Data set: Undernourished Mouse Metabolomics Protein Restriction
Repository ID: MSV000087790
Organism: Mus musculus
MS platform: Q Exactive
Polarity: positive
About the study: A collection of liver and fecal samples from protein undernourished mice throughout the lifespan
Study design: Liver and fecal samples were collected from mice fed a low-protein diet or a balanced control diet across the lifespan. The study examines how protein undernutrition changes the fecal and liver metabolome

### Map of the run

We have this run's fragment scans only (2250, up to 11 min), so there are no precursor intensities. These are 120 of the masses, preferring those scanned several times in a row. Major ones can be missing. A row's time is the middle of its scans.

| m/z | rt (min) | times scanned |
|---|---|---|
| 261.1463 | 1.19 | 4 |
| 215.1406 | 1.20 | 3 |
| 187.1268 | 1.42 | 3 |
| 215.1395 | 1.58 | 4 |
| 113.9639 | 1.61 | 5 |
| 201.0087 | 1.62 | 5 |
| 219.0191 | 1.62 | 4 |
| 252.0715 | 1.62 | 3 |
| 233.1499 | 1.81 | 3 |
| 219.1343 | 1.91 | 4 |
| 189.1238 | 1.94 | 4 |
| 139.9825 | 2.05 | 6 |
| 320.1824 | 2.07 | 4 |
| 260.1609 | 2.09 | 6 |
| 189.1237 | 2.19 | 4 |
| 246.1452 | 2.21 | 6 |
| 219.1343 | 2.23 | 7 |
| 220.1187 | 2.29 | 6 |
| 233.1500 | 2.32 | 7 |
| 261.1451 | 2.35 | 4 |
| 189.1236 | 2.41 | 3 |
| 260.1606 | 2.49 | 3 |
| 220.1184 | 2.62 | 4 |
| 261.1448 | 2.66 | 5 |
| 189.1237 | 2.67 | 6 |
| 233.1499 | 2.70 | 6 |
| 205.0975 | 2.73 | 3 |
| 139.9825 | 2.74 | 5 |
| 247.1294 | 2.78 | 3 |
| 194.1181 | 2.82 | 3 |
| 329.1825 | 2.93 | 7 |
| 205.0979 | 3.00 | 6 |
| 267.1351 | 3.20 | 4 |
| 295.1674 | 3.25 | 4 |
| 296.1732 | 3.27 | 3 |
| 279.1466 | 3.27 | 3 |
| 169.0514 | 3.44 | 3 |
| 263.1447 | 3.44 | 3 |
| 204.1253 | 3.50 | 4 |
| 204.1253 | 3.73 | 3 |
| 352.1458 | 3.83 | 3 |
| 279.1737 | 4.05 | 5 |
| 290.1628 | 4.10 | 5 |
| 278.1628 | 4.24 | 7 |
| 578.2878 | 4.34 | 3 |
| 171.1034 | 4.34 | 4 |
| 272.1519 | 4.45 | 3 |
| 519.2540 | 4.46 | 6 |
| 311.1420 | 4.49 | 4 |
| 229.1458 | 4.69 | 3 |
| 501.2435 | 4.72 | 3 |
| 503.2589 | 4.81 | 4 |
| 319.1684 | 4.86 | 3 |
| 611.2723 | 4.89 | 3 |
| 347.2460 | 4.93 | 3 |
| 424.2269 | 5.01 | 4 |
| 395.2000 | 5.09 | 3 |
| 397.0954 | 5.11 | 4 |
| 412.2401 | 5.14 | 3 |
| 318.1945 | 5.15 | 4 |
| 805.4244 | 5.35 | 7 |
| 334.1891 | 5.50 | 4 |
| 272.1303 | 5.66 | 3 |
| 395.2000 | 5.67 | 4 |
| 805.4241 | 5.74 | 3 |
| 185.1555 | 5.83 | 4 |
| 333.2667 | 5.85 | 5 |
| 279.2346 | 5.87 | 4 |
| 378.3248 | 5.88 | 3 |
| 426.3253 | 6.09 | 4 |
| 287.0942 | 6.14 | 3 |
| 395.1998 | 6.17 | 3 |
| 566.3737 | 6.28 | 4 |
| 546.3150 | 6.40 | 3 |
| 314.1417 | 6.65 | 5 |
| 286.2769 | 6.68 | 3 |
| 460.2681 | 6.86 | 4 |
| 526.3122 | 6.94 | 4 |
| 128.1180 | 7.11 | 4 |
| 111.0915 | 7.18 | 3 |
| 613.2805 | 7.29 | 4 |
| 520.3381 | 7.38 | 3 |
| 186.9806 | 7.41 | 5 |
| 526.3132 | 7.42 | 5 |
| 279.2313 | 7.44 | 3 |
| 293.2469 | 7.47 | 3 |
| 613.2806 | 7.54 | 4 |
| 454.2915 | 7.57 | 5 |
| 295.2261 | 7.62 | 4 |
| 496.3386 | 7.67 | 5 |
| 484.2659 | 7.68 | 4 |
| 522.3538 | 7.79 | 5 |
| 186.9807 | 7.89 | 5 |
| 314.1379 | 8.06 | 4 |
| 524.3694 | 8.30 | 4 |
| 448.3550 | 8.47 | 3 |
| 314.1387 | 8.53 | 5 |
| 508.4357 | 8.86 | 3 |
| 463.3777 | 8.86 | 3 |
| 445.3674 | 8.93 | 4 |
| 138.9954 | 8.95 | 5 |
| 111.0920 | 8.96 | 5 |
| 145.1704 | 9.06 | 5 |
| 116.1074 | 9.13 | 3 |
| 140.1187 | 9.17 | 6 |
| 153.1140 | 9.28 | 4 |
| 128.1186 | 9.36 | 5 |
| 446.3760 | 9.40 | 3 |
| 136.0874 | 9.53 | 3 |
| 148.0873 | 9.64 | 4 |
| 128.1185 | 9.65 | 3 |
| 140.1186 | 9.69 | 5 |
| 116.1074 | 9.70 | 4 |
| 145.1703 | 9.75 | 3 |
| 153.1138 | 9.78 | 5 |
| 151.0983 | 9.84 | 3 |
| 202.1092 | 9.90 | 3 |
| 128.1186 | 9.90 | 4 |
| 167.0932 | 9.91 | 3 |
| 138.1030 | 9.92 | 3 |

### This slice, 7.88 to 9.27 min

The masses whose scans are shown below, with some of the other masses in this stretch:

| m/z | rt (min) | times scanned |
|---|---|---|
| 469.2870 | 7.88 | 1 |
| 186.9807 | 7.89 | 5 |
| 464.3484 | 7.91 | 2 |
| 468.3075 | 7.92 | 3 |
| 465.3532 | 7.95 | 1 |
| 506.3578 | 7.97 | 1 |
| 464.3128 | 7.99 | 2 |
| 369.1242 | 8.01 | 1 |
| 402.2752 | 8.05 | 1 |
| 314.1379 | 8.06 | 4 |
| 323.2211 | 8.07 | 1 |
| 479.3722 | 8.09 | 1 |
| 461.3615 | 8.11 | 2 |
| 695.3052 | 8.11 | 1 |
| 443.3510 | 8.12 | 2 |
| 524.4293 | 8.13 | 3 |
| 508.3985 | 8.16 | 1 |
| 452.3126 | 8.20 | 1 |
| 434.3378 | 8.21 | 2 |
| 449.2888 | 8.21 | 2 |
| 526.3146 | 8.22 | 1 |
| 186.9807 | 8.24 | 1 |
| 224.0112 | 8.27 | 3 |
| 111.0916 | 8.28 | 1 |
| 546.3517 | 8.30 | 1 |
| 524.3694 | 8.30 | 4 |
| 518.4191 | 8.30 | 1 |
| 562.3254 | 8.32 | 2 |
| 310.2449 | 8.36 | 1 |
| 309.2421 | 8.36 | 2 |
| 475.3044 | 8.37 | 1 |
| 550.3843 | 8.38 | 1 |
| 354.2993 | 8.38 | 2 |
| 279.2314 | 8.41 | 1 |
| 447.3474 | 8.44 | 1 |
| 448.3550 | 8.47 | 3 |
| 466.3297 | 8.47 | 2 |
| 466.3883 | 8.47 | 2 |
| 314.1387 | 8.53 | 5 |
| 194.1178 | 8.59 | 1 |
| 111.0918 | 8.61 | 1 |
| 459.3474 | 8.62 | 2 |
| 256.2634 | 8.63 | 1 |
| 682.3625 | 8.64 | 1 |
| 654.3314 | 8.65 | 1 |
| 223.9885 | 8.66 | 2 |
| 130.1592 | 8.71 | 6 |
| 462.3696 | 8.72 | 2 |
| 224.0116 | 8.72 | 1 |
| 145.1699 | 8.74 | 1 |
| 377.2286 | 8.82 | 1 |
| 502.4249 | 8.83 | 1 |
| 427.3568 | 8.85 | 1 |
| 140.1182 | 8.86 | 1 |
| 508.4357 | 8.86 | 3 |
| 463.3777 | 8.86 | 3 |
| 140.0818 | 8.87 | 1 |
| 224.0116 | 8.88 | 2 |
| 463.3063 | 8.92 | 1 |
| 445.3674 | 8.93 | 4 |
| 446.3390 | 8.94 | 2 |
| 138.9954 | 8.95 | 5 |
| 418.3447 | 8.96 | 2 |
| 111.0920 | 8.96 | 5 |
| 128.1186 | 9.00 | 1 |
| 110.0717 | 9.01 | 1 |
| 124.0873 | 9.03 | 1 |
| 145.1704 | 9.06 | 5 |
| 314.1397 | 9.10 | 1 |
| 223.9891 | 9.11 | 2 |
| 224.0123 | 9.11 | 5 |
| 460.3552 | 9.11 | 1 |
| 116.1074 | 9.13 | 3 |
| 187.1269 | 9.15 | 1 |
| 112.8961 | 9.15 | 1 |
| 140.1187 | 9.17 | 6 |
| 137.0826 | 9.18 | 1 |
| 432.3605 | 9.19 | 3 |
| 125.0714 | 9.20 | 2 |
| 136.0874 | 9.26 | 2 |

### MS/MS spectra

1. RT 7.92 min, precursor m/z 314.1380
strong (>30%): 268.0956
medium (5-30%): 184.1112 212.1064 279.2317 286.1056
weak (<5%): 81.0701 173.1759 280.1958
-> [M+H]+ of C18H19NO4; best candidate, uncertain: Coumarin 314, CCOC(=O)c1cc2cc3c4c(c2oc1=O)CCCN4CCC3. Confidence 0.52. Likely class: Coumarins and derivatives.
Structure candidates for C18H19NO4 [M+H]+, most likely first: Coumarin 314, CCOC(=O)c1cc2cc3c4c(c2oc1=O)CCCN4CCC3 0.52 | none of these 0.48
Peak formulas, by exact mass: 184.1112 C13H14N+ | 212.1064 C14H14NO+ | 268.0956 C16H14NO3+ (C2H6O lost) | 286.1056 C16H16NO4+ (C2H4 lost)

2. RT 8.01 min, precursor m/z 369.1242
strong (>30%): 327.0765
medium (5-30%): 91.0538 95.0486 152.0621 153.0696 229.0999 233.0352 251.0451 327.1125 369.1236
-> [M+H]+ of C21H21O4P; a weak lead is diphenyl (4-propan-2-ylphenyl) phosphate, CC(C)c1ccc(OP(=O)(Oc2ccccc2)Oc2ccccc2)cc1 or something close to it. Confidence 0.51.
Peak formulas, by exact mass: 91.0538 C7H7+ | 95.0486 C6H7O+ | 233.0352 C12H10O3P+ | 251.0451 C12H12O4P+ | 327.0765 C18H16O4P+ (C3H6 lost) | 327.1125 C19H20O3P+ (C2H2O lost) | 369.1236 C21H22O4P+ (precursor)

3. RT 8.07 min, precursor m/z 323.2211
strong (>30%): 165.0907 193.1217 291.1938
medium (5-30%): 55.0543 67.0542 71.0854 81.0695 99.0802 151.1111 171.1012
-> Ion C19H31O4+, likely [M+H]+ of C19H30O4; structure open. Confidence 0.76.
Peak formulas, by exact mass: 55.0543 C4H7+ | 67.0542 C5H7+ | 71.0854 C5H11+ | 81.0695 C6H9+ | 99.0802 C6H11O+ | 151.1111 C10H15O+ | 165.0907 C10H13O2+ | 171.1012 C9H15O3+ | 193.1217 C12H17O2+ | 291.1938 C18H27O3+ (CH4O lost)

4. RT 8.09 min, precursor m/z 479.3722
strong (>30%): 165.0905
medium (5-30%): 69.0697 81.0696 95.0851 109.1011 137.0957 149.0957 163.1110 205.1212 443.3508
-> [M+H]+ of C29H50O5; a weak lead is Cc1c(C)c2c(c(C)c1O)CCC(C)(CCCC(C)CCCC(C)(O)CCC(O)C(C)(C)O)O2 or something close to it. Confidence 0.51. Likely class: Prenol lipids.
Structure candidates for C29H50O5 [M+H]+, most likely first: Cc1c(C)c2c(c(C)c1O)CCC(C)(CCCC(C)CCCC(C)(O)CCC(O)C(C)(C)O)O2 0.12 | CCC(O)C(O)CCC(C)(O)CCCC(C)CCCC1(C)CCc2c(C)c(O)c(C)c(C)c2O1 0.06 | Cc1c(C)c2c(c(C)c1O)CCC(C)(CCCC(CO)CCCC(CO)CCCC(C)CO)O2 0.04 | none of these 0.78
Peak formulas, by exact mass: 69.0697 C5H9+ | 81.0696 C6H9+ | 95.0851 C7H11+ | 109.1011 C8H13+ | 137.0957 C9H13O+ | 149.0957 C10H13O+ | 163.1110 C11H15O+ | 165.0905 C10H13O2+ | 205.1212 C13H17O2+ | 443.3508 C29H47O3+ (2 H2O lost)

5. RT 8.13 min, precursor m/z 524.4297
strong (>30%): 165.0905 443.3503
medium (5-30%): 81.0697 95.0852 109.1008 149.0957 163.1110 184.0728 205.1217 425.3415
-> Ion C31H58NO5+, likely [M+NH4]+ of C31H54O5; structure open. Confidence 0.87. Likely class: Prenol lipids.
Peak formulas, by exact mass: 81.0697 C6H9+ | 95.0852 C7H11+ | 109.1008 C8H13+ | 149.0957 C10H13O+ | 163.1110 C11H15O+ | 165.0905 C10H13O2+ | 205.1217 C13H17O2+ | 425.3415 C29H45O2+ | 443.3503 C29H47O3+

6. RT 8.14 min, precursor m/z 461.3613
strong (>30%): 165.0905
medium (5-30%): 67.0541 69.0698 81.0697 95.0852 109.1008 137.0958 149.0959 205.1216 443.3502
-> [M+H]+ of C29H48O4; a weak lead is 13'-carboxy-alpha-tocopherol, Cc1c(C)c2c(c(C)c1O)CCC(C)(CCCC(C)CCCC(C)CCCC(C)C(=O)O)O2 or something close to it. Confidence 0.51. Likely class: Prenol lipids.
Structure candidates for C29H48O4 [M+H]+, most likely first: 13'-carboxy-alpha-tocopherol, Cc1c(C)c2c(c(C)c1O)CCC(C)(CCCC(C)CCCC(C)CCCC(C)C(=O)O)O2 0.34 | none of these 0.66
Peak formulas, by exact mass: 67.0541 C5H7+ | 69.0698 C5H9+ | 81.0697 C6H9+ | 95.0852 C7H11+ | 109.1008 C8H13+ | 137.0958 C9H13O+ | 149.0959 C10H13O+ | 165.0905 C10H13O2+ | 205.1216 C13H17O2+ | 443.3502 C29H47O3+ (H2O lost)

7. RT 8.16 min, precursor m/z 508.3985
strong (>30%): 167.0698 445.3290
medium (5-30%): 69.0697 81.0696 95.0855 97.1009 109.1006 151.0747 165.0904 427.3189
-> Ion C30H54NO5+, likely [M+NH4]+ of C30H50O5; structure open. A better scan would help confirm this. Confidence 0.74.
Peak formulas, by exact mass: 69.0697 C5H9+ | 81.0696 C6H9+ | 95.0855 C7H11+ | 97.1009 C7H13+ | 109.1006 C8H13+ | 151.0747 C9H11O2+ | 165.0904 C10H13O2+ | 167.0698 C9H11O3+ | 427.3189 C28H43O3+ | 445.3290 C28H45O4+

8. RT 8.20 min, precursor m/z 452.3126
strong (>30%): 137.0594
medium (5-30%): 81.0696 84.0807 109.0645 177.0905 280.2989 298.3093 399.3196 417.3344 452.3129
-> Likely the lipid LPE O-17:1 (C22H46NO6P, [M+H]+). A better scan would help confirm this. Confidence 0.85.
Peak formulas, by exact mass: 81.0696 C6H9+ | 84.0807 C5H10N+ | 109.0645 C7H9O+ | 137.0594 C8H9O2+ | 177.0905 C11H13O2+ | 280.2989 C19H38N+ | 298.3093 C19H40NO+ | 452.3129 C22H47NO6P+ (precursor)

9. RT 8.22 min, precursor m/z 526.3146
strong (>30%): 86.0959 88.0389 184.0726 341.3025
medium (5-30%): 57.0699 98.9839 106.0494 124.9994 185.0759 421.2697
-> A weak lead: LPS 18:0, C24H48NO9P, [M+H]+. Confidence 0.54.
Peak formulas, by exact mass: 57.0699 C4H9+ | 86.0959 C5H12N+ | 88.0389 C3H6NO2+ | 98.9839 H4O4P+ | 106.0494 C3H8NO3+ | 124.9994 C2H6O4P+ | 184.0726 C5H15NO4P+ | 341.3025 C21H41O3+ | 421.2697 C21H42O6P+

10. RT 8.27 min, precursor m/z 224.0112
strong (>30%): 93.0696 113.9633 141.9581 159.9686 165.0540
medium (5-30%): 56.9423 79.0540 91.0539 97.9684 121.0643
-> Likely inorganic or metal-containing ion. Confidence 0.80.

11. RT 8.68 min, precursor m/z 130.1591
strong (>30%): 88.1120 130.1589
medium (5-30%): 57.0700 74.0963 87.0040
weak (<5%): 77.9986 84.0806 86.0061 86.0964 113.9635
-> Best ion formula, uncertain: C8H20N+. Confidence 0.88. Likely class: Organonitrogen compounds. A better scan would help confirm this.
Peak formulas, by exact mass: 57.0700 C4H9+ (C4H11N lost) | 74.0963 C4H12N+ (C4H8 lost) | 88.1120 C5H14N+ (C3H6 lost) | 130.1589 C8H20N+ (precursor)

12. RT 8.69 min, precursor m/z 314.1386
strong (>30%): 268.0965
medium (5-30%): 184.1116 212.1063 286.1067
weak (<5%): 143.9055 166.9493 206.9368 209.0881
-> [M+H]+ of C18H19NO4; best candidate, uncertain: Coumarin 314, CCOC(=O)c1cc2cc3c4c(c2oc1=O)CCCN4CCC3. A better scan would help confirm this. Confidence 0.68.
Structure candidates for C18H19NO4 [M+H]+, most likely first: Coumarin 314, CCOC(=O)c1cc2cc3c4c(c2oc1=O)CCCN4CCC3 0.68 | none of these 0.32
Peak formulas, by exact mass: 184.1116 C13H14N+ | 212.1063 C14H14NO+ | 268.0965 C16H14NO3+ (C2H6O lost) | 286.1067 C16H16NO4+ (C2H4 lost)

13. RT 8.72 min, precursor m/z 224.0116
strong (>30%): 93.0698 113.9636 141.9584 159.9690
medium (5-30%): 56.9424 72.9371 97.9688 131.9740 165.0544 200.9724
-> Likely inorganic or metal-containing ion. Confidence 0.80.

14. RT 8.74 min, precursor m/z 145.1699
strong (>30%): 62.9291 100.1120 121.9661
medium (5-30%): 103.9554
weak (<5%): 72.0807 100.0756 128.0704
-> Ion C8H21N2+, likely [M+H]+ of C8H20N2; structure open. Much of the strong signal is not assigned to this ion.

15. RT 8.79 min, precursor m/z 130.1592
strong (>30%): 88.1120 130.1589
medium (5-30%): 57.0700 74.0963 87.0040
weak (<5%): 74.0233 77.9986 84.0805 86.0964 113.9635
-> Best ion formula, uncertain: C8H20N+. A better scan would help confirm this. Confidence 0.87.
Peak formulas, by exact mass: 57.0700 C4H9+ (C4H11N lost) | 74.0963 C4H12N+ (C4H8 lost) | 88.1120 C5H14N+ (C3H6 lost) | 130.1589 C8H20N+ (precursor)

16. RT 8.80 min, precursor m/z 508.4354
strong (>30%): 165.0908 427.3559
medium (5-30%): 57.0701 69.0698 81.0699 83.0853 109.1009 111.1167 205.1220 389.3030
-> Ion C31H58NO4+, likely [M+NH4]+ of C31H54O4; structure open. A better scan would help confirm this. Confidence 0.79.
Peak formulas, by exact mass: 57.0701 C4H9+ | 69.0698 C5H9+ | 81.0699 C6H9+ | 83.0853 C6H11+ | 109.1009 C8H13+ | 111.1167 C8H15+ | 165.0908 C10H13O2+ | 205.1220 C13H17O2+ | 427.3559 C29H47O2+

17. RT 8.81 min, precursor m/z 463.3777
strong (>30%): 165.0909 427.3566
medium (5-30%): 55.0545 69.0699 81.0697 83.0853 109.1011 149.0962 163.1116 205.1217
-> [M+H]+ of C29H50O4; a weak lead is Cc1c(C)c2c(c(C)c1O)CCC(C)(CCCC(C)CCCC(C)(O)CCCC(C)(C)O)O2 or something close to it. Confidence 0.51.
Structure candidates for C29H50O4 [M+H]+, most likely first: Cc1c(C)c2c(c(C)c1O)CCC(C)(CCCC(C)CCCC(C)(O)CCCC(C)(C)O)O2 0.15 | Cc1c(C)c2c(c(C)c1O)CCC(C)(CCCC(C)CC(O)CC(C)CCCC(C)(C)O)O2 0.05 | none of these 0.80
Peak formulas, by exact mass: 55.0545 C4H7+ | 69.0699 C5H9+ | 81.0697 C6H9+ | 83.0853 C6H11+ | 109.1011 C8H13+ | 149.0962 C10H13O+ | 163.1116 C11H15O+ | 165.0909 C10H13O2+ | 205.1217 C13H17O2+ | 427.3566 C29H47O2+ (2 H2O lost)

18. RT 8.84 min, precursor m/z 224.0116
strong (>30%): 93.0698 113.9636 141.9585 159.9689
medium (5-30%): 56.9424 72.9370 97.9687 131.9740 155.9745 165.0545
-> Likely inorganic or metal-containing ion. Confidence 0.80.

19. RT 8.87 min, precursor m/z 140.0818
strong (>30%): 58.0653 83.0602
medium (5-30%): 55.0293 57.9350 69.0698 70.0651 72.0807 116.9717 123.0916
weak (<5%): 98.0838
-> Ion C6H10N3O+, likely [M+H]+ of C6H9N3O; structure open. Confidence 0.73.
Peak formulas, by exact mass: 55.0293 C2H3N2+ (C4H7NO lost) | 58.0653 C3H8N+ (C3H2N2O lost) | 69.0698 C5H9+ (CHN3O lost) | 70.0651 C4H8N+ (C2H2N2O lost) | 72.0807 C4H10N+ (C2N2O lost) | 83.0602 C4H7N2+ (C2H3NO lost)

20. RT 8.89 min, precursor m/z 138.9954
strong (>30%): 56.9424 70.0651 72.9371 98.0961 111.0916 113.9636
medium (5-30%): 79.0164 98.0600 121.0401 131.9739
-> Likely inorganic or metal-containing ion. Confidence 0.80.

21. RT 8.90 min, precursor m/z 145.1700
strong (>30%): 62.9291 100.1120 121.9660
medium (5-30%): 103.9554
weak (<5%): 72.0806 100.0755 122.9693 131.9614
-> Ion C8H21N2+, likely [M+H]+ of C8H20N2; structure open. Much of the strong signal is not assigned to this ion.

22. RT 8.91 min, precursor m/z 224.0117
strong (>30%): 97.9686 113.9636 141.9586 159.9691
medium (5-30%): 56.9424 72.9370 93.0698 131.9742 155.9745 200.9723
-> Likely inorganic or metal-containing ion. Confidence 0.80.

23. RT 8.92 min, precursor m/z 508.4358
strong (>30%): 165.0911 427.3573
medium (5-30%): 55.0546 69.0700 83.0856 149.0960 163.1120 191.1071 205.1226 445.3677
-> Ion C31H58NO4+, likely [M+NH4]+ of C31H54O4; structure open. Confidence 0.87. Likely class: Prenol lipids.
Peak formulas, by exact mass: 55.0546 C4H7+ | 69.0700 C5H9+ | 83.0856 C6H11+ | 149.0960 C10H13O+ | 163.1120 C11H15O+ | 165.0911 C10H13O2+ | 191.1071 C12H15O2+ | 205.1226 C13H17O2+ | 427.3573 C29H47O2+ | 445.3677 C29H49O3+

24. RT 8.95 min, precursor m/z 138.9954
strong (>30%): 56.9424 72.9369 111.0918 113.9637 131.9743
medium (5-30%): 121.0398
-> Likely inorganic or metal-containing ion. Confidence 0.80.

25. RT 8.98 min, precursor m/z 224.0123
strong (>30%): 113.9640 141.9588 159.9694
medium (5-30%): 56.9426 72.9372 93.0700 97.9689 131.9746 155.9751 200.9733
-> Likely inorganic or metal-containing ion. Confidence 0.80.

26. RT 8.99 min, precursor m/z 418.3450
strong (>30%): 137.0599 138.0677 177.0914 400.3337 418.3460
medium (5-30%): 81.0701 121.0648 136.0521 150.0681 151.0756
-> Best ion formula, uncertain: C27H45O3+. The selected precursor is its M+1 isotope peak. Confidence 0.58.

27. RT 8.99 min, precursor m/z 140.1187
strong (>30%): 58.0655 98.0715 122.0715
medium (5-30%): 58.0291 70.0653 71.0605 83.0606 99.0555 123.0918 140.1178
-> Ion C7H14N3+, likely [M+H]+ of C7H13N3; structure open. Confidence 0.88.
Peak formulas, by exact mass: 58.0655 C3H8N+ (C4H6N2 lost) | 70.0653 C4H8N+ (C3H6N2 lost) | 71.0605 C3H7N2+ (C4H7N lost) | 83.0606 C4H7N2+ (C3H7N lost) | 98.0715 C4H8N3+ (C3H6 lost) | 123.0918 C7H11N2+ (NH3 lost) | 140.1178 C7H14N3+ (precursor)

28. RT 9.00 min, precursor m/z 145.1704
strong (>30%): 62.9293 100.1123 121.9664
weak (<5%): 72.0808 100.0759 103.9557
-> Ion C8H21N2+, likely [M+H]+ of C8H20N2; structure open. Much of the strong signal is not assigned to this ion.

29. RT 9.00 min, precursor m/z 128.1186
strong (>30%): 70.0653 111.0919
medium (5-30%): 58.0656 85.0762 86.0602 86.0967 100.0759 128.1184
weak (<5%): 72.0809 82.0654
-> Best ion formula, uncertain: C6H14N3+. A better scan would help confirm this. Confidence 0.75.
Structure candidates for C6H13N3 [M+H]+, most likely first: 2-(2-methyl-4,5-dihydroimidazol-1-yl)ethanamine, CC1=NCCN1CCN 0.17 | (2-methyl-1,4,5,6-tetrahydropyrimidin-6-yl)methanamine, CC1=NCCC(CN)N1 0.04 | 2,6-dimethyl-1,4,5,6-tetrahydropyrimidin-4-amine, CC1=NC(N)CC(C)N1 0.03 | none of these 0.76
Peak formulas, by exact mass: 58.0656 C3H8N+ (C3H6N2 lost) | 70.0653 C4H8N+ (C2H6N2 lost) | 72.0809 C4H10N+ (C2H4N2 lost) | 82.0654 C5H8N+ (CH6N2 lost) | 85.0762 C4H9N2+ (C2H5N lost) | 86.0967 C5H12N+ (CH2N2 lost) | 111.0919 C6H11N2+ (NH3 lost) | 128.1184 C6H14N3+ (precursor)

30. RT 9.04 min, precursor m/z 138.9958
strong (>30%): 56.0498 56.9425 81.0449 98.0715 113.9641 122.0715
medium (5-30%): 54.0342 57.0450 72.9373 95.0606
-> Likely iron adduct ion: FeC4H7N2+. A better scan would help confirm this. Confidence 0.88.

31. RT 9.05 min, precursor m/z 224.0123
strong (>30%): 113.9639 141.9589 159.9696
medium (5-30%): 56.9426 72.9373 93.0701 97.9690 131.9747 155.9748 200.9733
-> Likely inorganic or metal-containing ion. Confidence 0.80.

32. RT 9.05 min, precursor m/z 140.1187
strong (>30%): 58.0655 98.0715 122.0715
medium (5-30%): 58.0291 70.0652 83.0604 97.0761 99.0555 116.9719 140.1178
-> Ion C7H14N3+, likely [M+H]+ of C7H13N3; structure open. Confidence 0.88.
Peak formulas, by exact mass: 58.0655 C3H8N+ (C4H6N2 lost) | 70.0652 C4H8N+ (C3H6N2 lost) | 83.0604 C4H7N2+ (C3H7N lost) | 97.0761 C5H9N2+ (C2H5N lost) | 98.0715 C4H8N3+ (C3H6 lost) | 140.1178 C7H14N3+ (precursor)

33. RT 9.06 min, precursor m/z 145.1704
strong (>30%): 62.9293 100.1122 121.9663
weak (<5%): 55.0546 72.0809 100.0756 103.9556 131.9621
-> Ion C8H21N2+, likely [M+H]+ of C8H20N2; structure open. Much of the strong signal is not assigned to this ion.

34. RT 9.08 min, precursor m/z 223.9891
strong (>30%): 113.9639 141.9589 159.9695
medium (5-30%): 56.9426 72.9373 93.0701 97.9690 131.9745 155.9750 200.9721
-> Likely inorganic or metal-containing ion. Confidence 0.80.

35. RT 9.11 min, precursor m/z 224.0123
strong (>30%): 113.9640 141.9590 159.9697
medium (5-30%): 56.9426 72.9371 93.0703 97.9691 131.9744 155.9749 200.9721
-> Likely inorganic or metal-containing ion. Confidence 0.80.

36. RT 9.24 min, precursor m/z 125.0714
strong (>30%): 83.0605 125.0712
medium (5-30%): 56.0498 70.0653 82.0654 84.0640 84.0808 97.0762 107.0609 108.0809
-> Ion C6H9N2O+, likely [M+H]+ of C6H8N2O; structure open. Confidence 0.75.
Peak formulas, by exact mass: 56.0498 C3H6N+ (C3H3NO lost) | 70.0653 C4H8N+ (C2HNO lost) | 82.0654 C5H8N+ (HNCO lost) | 83.0605 C4H7N2+ (C2H2O lost) | 97.0762 C5H9N2+ (CO lost) | 107.0609 C6H7N2+ (H2O lost) | 125.0712 C6H9N2O+ (precursor)

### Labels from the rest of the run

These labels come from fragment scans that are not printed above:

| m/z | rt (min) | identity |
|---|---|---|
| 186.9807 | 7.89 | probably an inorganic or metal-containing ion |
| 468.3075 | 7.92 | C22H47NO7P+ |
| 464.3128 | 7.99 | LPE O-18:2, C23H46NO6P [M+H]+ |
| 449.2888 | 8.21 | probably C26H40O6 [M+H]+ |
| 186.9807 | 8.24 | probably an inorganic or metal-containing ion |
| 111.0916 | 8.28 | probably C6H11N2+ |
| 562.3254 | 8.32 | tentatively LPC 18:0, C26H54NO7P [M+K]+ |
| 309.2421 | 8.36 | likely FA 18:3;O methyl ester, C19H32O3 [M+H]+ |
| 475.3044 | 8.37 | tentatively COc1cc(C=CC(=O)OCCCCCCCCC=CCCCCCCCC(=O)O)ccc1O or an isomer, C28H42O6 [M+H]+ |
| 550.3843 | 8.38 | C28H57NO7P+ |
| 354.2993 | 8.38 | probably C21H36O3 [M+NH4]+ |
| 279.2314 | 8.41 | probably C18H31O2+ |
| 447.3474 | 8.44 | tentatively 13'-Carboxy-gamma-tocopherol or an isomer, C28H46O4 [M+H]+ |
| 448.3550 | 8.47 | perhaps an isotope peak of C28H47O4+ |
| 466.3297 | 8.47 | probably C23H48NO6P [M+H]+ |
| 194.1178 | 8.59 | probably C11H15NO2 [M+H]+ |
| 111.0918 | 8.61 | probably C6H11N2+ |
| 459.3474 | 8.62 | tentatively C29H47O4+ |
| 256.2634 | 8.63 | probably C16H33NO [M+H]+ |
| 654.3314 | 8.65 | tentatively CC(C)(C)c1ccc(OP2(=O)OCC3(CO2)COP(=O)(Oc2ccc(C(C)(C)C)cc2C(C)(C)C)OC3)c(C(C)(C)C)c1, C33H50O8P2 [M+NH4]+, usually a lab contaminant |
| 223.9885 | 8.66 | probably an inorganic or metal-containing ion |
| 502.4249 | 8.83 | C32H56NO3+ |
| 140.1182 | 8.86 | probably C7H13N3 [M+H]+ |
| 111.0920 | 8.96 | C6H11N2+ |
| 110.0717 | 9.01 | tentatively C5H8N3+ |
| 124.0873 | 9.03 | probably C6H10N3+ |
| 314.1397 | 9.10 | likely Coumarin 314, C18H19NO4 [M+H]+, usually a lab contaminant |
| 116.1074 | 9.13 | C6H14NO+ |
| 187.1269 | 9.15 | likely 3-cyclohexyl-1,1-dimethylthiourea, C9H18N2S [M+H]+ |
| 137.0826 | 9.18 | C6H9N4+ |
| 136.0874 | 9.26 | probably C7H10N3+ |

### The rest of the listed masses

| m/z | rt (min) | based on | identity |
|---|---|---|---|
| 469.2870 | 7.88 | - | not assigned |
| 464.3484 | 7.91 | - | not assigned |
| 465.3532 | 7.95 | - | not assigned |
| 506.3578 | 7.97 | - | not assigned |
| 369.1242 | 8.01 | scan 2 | tentatively diphenyl (4-propan-2-ylphenyl) phosphate or an isomer, C21H21O4P [M+H]+, usually a lab contaminant |
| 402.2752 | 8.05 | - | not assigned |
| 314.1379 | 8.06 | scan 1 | tentatively Coumarin 314, C18H19NO4 [M+H]+, usually a lab contaminant |
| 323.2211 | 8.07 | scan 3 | probably C19H30O4 [M+H]+ |
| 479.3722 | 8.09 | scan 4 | tentatively Cc1c(C)c2c(c(C)c1O)CCC(C)(CCCC(C)CCCC(C)(O)CCC(O)C(C)(C)O)O2 or an isomer, C29H50O5 [M+H]+ |
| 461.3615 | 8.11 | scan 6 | tentatively 13'-carboxy-alpha-tocopherol or an isomer, C29H48O4 [M+H]+ |
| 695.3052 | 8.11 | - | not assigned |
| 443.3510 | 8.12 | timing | probably [M+H-H2O]+ of the molecule that gives 461.3615 (tentatively 13'-carboxy-alpha-tocopherol or an isomer) |
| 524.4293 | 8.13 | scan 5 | probably C31H54O5 [M+NH4]+ |
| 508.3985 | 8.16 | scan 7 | probably C30H50O5 [M+NH4]+ |
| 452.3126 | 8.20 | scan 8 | likely LPE O-17:1, C22H46NO6P [M+H]+ |
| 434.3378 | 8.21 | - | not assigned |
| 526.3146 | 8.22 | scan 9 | tentatively LPS 18:0, C24H48NO9P [M+H]+ |
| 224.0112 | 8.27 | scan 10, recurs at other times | probably an inorganic or metal-containing ion (perhaps background, or a peak's tail) |
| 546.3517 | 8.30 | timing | probably [M+Na]+ of the molecule that gives 562.3254 (tentatively LPC 18:0) |
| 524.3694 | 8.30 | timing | probably [M+H]+ of the molecule that gives 562.3254 (tentatively LPC 18:0) |
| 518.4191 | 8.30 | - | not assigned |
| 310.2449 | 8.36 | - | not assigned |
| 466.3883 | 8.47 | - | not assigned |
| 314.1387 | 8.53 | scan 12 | tentatively Coumarin 314, C18H19NO4 [M+H]+, usually a lab contaminant |
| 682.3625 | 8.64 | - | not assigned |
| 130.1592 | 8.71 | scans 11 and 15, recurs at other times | tentatively C8H20N+ (perhaps background, or a peak's tail) |
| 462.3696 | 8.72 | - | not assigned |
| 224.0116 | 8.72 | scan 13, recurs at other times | probably an inorganic or metal-containing ion (perhaps background, or a peak's tail) |
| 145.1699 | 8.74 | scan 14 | probably C8H20N2 [M+H]+ (the spectrum may be mixed) |
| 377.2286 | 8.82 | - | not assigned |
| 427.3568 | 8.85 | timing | probably [M+H-2H2O]+ of the molecule that gives 463.3777 (C29H50O4) |
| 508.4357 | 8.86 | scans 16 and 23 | probably C31H54O4 [M+NH4]+ |
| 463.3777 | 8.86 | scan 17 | tentatively Cc1c(C)c2c(c(C)c1O)CCC(C)(CCCC(C)CCCC(C)(O)CCCC(C)(C)O)O2 or an isomer, C29H50O4 [M+H]+ |
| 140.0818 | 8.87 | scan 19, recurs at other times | probably C6H9N3O [M+H]+ (perhaps background, or a peak's tail) |
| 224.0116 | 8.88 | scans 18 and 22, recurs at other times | probably an inorganic or metal-containing ion (perhaps background, or a peak's tail) |
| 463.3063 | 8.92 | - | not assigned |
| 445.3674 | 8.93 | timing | probably [M+H-H2O]+ of the molecule that gives 463.3777 (C29H50O4) |
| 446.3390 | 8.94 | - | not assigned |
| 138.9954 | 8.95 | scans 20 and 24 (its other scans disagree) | probably an inorganic or metal-containing ion |
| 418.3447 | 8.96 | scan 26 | perhaps an isotope peak of C27H45O3+ |
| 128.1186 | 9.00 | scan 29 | tentatively C6H14N3+ |
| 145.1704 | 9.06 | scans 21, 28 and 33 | probably C8H20N2 [M+H]+ (the spectrum may be mixed) |
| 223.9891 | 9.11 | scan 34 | probably an inorganic or metal-containing ion |
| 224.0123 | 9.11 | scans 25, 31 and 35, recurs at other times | probably an inorganic or metal-containing ion (perhaps background, or a peak's tail) |
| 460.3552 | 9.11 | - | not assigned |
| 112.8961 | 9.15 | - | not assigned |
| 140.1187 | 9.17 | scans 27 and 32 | probably C7H13N3 [M+H]+ |
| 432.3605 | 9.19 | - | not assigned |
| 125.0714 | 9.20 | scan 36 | probably C6H8N2O [M+H]+ |

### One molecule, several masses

- At 8.11 min, 2 masses probably come from one molecule, tentatively 13'-carboxy-alpha-tocopherol or an isomer (C29H48O4): 461.3615 [M+H]+ and 443.3510 [M+H-H2O]+.
- At 8.32 min, 3 masses probably come from one molecule, tentatively LPC 18:0 (C26H54NO7P): 562.3254 [M+K]+, 524.3694 [M+H]+ and 546.3517 [M+Na]+.
- At 8.86 min, 3 masses probably come from one molecule, tentatively Cc1c(C)c2c(c(C)c1O)CCC(C)(CCCC(C)CCCC(C)(O)CCCC(C)(C)O)O2 or an isomer (C29H50O4): 463.3777 [M+H]+, 445.3674 [M+H-H2O]+ and 427.3568 [M+H-2H2O]+.